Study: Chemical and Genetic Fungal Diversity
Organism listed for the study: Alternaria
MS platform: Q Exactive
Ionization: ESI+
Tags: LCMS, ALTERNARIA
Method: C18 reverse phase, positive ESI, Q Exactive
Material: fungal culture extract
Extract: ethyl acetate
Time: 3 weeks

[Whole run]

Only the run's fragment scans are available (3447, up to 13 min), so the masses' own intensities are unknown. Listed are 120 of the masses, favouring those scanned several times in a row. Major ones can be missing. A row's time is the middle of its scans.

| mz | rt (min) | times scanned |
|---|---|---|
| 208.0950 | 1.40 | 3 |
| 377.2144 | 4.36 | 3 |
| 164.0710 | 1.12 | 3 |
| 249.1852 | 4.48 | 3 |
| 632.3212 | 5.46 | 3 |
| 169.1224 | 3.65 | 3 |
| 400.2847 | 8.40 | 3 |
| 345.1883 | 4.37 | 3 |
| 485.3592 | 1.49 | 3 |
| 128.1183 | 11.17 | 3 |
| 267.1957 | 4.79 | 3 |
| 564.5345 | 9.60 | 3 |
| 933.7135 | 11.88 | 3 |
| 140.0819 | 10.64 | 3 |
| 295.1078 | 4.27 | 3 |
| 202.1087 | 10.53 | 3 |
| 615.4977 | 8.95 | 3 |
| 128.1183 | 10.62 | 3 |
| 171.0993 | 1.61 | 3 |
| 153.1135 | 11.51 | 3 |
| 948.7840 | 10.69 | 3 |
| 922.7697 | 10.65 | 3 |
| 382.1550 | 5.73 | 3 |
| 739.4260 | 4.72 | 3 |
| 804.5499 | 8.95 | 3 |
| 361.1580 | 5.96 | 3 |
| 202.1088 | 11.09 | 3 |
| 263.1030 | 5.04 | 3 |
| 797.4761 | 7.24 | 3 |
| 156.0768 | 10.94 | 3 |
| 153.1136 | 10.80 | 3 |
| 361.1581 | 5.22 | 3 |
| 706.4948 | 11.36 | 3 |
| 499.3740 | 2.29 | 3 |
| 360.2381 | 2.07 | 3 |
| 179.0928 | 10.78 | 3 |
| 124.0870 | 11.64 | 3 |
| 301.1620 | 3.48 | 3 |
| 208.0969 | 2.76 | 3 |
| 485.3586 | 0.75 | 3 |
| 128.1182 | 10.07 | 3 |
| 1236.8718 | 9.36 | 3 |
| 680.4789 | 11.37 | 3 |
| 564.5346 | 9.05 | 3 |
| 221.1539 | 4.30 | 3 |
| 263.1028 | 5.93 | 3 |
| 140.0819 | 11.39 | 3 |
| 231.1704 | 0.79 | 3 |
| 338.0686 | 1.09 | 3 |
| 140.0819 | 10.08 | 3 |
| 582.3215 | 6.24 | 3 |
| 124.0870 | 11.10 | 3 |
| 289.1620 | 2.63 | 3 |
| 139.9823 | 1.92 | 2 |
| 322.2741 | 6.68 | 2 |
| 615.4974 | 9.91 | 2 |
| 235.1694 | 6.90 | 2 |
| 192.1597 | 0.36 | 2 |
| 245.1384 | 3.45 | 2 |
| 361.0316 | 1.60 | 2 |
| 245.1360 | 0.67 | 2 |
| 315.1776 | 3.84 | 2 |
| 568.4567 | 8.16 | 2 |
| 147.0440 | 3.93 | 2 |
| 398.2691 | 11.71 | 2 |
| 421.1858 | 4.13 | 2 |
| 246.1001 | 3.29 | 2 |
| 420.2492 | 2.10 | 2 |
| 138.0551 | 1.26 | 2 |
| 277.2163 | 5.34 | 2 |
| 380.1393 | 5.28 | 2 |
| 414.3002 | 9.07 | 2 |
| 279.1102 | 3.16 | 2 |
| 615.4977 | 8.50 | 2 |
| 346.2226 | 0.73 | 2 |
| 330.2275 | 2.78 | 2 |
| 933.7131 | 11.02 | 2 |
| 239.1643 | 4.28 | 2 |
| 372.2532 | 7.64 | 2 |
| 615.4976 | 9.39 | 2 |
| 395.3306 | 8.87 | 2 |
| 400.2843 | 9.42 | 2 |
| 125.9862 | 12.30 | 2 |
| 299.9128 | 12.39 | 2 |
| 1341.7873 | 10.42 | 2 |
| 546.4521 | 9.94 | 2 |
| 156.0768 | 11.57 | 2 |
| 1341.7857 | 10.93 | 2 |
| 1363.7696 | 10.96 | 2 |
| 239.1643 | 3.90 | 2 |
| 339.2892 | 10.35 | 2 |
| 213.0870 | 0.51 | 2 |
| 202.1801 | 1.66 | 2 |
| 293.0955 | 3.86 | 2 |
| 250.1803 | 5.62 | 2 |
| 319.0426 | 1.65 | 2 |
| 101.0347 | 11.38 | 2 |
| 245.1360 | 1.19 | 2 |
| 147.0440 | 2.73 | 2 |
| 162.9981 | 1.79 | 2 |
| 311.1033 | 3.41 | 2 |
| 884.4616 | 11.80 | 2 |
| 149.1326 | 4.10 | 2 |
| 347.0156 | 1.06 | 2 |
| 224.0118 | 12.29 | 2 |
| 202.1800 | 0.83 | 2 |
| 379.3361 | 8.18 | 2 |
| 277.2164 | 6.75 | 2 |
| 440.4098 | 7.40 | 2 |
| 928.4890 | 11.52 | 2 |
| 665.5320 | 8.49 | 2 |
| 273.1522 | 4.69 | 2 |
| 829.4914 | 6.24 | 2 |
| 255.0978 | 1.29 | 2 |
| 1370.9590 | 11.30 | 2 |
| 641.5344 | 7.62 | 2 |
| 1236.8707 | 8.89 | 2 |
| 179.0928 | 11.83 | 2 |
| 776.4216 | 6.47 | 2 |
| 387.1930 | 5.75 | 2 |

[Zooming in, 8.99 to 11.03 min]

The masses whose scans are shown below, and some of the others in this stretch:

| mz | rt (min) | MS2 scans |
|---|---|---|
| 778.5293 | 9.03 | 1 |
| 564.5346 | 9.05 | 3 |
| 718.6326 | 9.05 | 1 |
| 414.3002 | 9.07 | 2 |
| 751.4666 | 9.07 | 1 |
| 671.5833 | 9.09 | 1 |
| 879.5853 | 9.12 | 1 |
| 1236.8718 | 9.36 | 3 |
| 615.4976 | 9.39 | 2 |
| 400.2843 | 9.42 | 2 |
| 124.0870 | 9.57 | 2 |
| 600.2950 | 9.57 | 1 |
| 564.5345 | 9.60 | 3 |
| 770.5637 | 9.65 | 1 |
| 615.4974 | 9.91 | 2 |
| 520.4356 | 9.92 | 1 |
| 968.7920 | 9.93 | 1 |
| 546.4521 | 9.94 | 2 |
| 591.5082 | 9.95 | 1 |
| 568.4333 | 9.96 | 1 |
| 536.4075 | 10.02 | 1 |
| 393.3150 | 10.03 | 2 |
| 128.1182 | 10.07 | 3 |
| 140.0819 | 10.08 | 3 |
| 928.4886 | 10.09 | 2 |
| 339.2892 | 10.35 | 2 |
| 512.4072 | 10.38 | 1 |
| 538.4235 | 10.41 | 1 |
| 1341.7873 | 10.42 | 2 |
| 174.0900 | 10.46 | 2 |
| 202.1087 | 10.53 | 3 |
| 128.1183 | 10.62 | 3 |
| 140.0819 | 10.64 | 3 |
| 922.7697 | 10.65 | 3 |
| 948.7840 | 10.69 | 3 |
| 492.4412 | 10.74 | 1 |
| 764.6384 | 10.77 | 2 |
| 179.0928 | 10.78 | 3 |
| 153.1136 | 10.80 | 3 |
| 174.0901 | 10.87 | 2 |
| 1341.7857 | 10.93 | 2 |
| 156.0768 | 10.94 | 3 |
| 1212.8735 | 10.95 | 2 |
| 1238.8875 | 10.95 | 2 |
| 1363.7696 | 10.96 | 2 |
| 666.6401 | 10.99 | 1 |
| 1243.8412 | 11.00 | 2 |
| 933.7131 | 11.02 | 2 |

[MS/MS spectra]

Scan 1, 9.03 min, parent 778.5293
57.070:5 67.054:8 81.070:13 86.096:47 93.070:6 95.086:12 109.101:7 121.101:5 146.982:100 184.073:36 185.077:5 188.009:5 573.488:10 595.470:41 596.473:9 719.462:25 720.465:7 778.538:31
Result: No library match. Formula: undetermined. Low-mass fragments fit 121.101 C9H13+, 109.101 C8H13+, 95.086 C7H11+, 93.070 C7H9+, 86.096 C5H12N+, 81.070 C6H9+, 67.054 C5H7+, 57.070 C4H9+.

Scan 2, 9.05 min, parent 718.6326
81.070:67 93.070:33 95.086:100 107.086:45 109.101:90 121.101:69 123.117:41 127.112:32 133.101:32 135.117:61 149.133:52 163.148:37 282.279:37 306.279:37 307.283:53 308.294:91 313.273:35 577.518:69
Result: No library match. Formula: undetermined. Low-mass fragments fit 163.148 C12H19+, 149.133 C11H17+, 135.117 C10H15+, 133.101 C10H13+, 127.112 C8H15O+, 123.117 C9H15+, 121.101 C9H13+, 109.101 C8H13+, 107.086 C8H11+, 95.086 C7H11+, 93.070 C7H9+, 81.070 C6H9+.

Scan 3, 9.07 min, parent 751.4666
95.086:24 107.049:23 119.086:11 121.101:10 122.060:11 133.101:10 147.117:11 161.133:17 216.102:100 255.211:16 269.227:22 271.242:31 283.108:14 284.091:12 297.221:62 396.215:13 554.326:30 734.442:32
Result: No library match. Formula candidates: C39H67N4O8S+, score 0.13. Losses from the precursor: NH3 to 734.442. Low-mass fragments fit 161.133 C12H17+, 147.117 C11H15+, 133.101 C10H13+, 122.060 C7H8NO+, 121.101 C9H13+, 119.086 C9H11+, 107.049 C7H7O+, 95.086 C7H11+.

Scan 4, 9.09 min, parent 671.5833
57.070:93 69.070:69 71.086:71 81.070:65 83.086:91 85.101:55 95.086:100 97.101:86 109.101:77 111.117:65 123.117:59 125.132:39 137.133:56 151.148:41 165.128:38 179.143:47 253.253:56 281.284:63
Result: Tentative composition C40H79O7+.
Assigned peaks:
57.070 = C4H9+
69.070 = C5H9+
71.086 = C5H11+
81.070 = C6H9+
83.086 = C6H11+
85.101 = C6H13+
95.086 = C7H11+
97.101 = C7H13+
109.101 = C8H13+
111.117 = C8H15+
123.117 = C9H15+
125.132 = C9H17+
137.133 = C10H17+
151.148 = C11H19+
165.128 = C11H17O+
179.143 = C12H19O+
253.253 = C17H33O+
281.284 = C19H37O+

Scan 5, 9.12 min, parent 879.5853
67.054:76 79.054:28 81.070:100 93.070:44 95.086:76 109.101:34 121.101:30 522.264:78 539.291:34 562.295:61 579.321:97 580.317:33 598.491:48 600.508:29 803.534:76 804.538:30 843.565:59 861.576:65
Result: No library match. Formula: undetermined. Losses from the precursor: H2O to 861.576, 2 H2O to 843.565. Low-mass fragments fit 121.101 C9H13+, 109.101 C8H13+, 95.086 C7H11+, 93.070 C7H9+, 81.070 C6H9+, 79.054 C6H7+, 67.054 C5H7+.

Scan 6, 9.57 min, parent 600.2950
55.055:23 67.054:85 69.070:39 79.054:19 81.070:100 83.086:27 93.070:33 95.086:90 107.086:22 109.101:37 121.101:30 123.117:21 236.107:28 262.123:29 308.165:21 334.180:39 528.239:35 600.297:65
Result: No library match. Formula candidates: C36H42NO7+, score 0.38. Low-mass fragments fit 123.117 C9H15+, 121.101 C9H13+, 109.101 C8H13+, 107.086 C8H11+, 95.086 C7H11+, 93.070 C7H9+, 83.086 C6H11+, 81.070 C6H9+, 79.054 C6H7+, 69.070 C5H9+, 67.054 C5H7+, 55.055 C4H7+.

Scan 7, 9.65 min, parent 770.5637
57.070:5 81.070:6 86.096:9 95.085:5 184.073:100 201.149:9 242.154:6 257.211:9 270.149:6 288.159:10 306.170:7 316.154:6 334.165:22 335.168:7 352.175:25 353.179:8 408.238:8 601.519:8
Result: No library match. Formula: undetermined. Low-mass fragments fit 95.085 C7H11+, 86.096 C5H12N+, 81.070 C6H9+.

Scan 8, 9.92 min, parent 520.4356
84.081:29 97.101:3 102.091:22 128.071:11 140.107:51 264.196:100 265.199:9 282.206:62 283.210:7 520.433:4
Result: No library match. Formula candidates: C32H58NO4+, score 0.86. If C32H58NO4+: fragments: 282.206 C16H28NO3+, 264.196 C16H26NO2+.

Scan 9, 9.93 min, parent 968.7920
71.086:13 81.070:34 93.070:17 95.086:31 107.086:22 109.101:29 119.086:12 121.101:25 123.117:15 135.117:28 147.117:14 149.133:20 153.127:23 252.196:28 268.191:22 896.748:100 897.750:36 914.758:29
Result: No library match. Formula: undetermined. Low-mass fragments fit 153.127 C10H17O+, 149.133 C11H17+, 147.117 C11H15+, 135.117 C10H15+, 123.117 C9H15+, 121.101 C9H13+, 119.086 C9H11+, 109.101 C8H13+, 107.086 C8H11+, 95.086 C7H11+, 93.070 C7H9+, 81.070 C6H9+, 71.086 C5H11+.

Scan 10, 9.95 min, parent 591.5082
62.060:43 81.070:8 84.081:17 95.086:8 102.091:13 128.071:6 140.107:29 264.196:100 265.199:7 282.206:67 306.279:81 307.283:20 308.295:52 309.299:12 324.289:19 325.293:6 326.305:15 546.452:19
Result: Tentative composition C36H67N2O4+. This scan alone may not settle the call.
Assigned peaks:
62.060 = C2H8NO+
81.070 = C6H9+
84.081 = C5H10N+
95.086 = C7H11+
102.091 = C5H12NO+
128.071 = C6H10NO2+
140.107 = C8H14NO+
264.196 = C16H26NO2+
282.206 = C16H28NO3+
306.279 = C20H36NO+
308.295 = C20H38NO+
324.289 = C20H38NO2+
326.305 = C20H40NO2+
546.452 = C34H60NO4+ loss of C2H7N

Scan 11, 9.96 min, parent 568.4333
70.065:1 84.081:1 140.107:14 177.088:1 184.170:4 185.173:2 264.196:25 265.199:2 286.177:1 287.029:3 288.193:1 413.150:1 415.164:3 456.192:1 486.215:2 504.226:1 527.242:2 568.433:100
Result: C34H59NNaO4+; most likely C34H59NO4 as [M+Na]+. No structure assigned. Another ion of the same compound would help confirm this.
Assigned peaks:
70.065 = C4H8N+
84.081 = C5H10N+
140.107 = C8H14NO+
177.088 = C9H14NaO2+
184.170 = C11H22NO+
264.196 = C16H26NO2+
286.177 = C16H25NNaO2+
288.193 = C16H27NNaO2+
568.433 = precursor

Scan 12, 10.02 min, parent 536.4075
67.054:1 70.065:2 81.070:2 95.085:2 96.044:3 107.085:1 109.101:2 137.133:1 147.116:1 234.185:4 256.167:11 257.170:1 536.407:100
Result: C33H55NNaO3+; most likely C33H55NO3 as [M+Na]+. No structure assigned.
Assigned peaks:
67.054 = C5H7+
70.065 = C4H8N+
81.070 = C6H9+
95.085 = C7H11+
96.044 = C5H6NO+
107.085 = C8H11+
109.101 = C8H13+
137.133 = C10H17+
147.116 = C11H15+
234.185 = C15H24NO+
256.167 = C15H23NNaO+
536.407 = precursor

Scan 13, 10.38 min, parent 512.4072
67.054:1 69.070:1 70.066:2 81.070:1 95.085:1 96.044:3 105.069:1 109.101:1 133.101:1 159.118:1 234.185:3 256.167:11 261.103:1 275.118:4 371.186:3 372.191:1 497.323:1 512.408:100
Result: C31H55NNaO3+; most likely C31H55NO3 as [M+Na]+. No structure assigned. Another ion of the same compound would help confirm this.
Assigned peaks:
67.054 = C5H7+
69.070 = C5H9+
70.066 = C4H8N+
81.070 = C6H9+
95.085 = C7H11+
96.044 = C5H6NO+
105.069 = C8H9+
109.101 = C8H13+
133.101 = C10H13+
234.185 = C15H24NO+
256.167 = C15H23NNaO+
512.408 = precursor

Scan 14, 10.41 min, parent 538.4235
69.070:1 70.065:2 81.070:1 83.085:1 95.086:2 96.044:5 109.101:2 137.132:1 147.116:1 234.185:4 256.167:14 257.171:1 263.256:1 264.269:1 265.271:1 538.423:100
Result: Tentative composition C33H57NNaO3+. Another ion of the same compound would help confirm this.
Assigned peaks:
69.070 = C5H9+
70.065 = C4H8N+
81.070 = C6H9+
95.086 = C7H11+
96.044 = C5H6NO+
109.101 = C8H13+
147.116 = C11H15+
234.185 = C15H24NO+
256.167 = C15H23NNaO+
264.269 = C18H34N+
538.423 = precursor

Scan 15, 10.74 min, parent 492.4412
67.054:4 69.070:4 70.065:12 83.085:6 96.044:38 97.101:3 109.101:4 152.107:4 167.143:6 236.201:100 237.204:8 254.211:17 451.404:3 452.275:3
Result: C31H58NO3+; most likely C31H57NO3 as [M+H]+. No structure assigned.
Assigned peaks:
69.070 = C5H9+
70.065 = C4H8N+
83.085 = C6H11+
96.044 = C5H6NO+
109.101 = C8H13+
167.143 = C11H19O+
236.201 = C15H26NO+
254.211 = C15H28NO2+

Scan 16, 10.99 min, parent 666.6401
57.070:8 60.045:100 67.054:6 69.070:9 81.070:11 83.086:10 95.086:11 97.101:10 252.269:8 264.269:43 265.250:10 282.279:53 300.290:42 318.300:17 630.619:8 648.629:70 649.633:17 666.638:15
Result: Tentatively the lipid Cer 42:1;O3 (C42H83NO4, [M+H]+).
Assigned peaks:
57.070 = C4H9+
60.045 = C2H6NO+
67.054 = C5H7+
69.070 = C5H9+
81.070 = C6H9+
83.086 = C6H11+
95.086 = C7H11+
97.101 = C7H13+
252.269 = C17H34N+
264.269 = C18H34N+
282.279 = C18H36NO+
300.290 = C18H38NO2+
318.300 = C18H40NO3+
630.619 = C42H80NO2+ loss of 2 H2O
648.629 = C42H82NO3+ loss of H2O
666.638 = precursor

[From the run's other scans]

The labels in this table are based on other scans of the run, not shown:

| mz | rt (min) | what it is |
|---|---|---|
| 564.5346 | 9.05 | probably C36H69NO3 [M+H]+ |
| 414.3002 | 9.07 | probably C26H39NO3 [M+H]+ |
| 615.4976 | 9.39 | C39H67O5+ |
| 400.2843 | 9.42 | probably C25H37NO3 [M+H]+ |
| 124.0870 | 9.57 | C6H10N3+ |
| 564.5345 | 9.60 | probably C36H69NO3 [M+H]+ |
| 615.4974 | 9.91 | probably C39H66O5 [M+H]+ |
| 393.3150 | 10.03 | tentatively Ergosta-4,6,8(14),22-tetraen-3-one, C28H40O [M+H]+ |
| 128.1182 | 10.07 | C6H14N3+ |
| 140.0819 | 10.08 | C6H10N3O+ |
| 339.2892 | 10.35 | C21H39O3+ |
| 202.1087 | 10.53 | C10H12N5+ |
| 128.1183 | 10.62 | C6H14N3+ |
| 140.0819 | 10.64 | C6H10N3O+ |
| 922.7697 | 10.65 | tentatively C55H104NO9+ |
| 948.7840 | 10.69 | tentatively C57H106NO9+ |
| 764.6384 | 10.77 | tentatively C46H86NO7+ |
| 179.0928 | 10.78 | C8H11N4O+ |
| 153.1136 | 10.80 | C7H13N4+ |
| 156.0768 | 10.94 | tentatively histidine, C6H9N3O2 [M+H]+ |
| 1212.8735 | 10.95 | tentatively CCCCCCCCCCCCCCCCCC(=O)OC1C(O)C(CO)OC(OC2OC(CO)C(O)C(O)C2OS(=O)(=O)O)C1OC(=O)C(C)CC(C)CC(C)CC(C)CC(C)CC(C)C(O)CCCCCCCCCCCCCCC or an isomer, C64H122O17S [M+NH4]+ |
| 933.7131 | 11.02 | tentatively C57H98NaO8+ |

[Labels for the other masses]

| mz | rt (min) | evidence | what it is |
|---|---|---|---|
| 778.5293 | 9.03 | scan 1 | unlabelled |
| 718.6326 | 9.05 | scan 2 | unlabelled |
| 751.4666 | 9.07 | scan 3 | unlabelled |
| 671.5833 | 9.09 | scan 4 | tentatively C40H79O7+ |
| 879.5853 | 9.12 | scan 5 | unlabelled |
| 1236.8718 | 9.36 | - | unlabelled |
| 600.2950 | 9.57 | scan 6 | unlabelled |
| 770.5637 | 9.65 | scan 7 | unlabelled |
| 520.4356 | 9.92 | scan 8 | unlabelled |
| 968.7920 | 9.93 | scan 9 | unlabelled |
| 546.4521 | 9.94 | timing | probably [M+H]+ of the molecule that gives 568.4333 (C34H59NO4) |
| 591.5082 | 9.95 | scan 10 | tentatively C36H67N2O4+ |
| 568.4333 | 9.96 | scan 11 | probably C34H59NO4 [M+Na]+ |
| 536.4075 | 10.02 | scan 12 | probably C33H55NO3 [M+Na]+ |
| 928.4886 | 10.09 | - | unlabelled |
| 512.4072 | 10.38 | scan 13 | probably C31H55NO3 [M+Na]+ |
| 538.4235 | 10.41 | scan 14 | tentatively C33H57NNaO3+ |
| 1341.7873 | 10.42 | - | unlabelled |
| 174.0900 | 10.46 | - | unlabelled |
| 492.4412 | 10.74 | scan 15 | probably C31H57NO3 [M+H]+ |
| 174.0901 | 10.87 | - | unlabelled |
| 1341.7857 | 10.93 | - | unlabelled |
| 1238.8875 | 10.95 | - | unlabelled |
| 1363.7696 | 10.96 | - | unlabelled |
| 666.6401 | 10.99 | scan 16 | tentatively Cer 42:1;O3, C42H83NO4 [M+H]+ |
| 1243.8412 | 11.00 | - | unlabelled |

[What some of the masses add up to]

- At 9.96 min, 2 masses probably come from one molecule, C34H59NO4: 568.4333 [M+Na]+ and 546.4521 [M+H]+.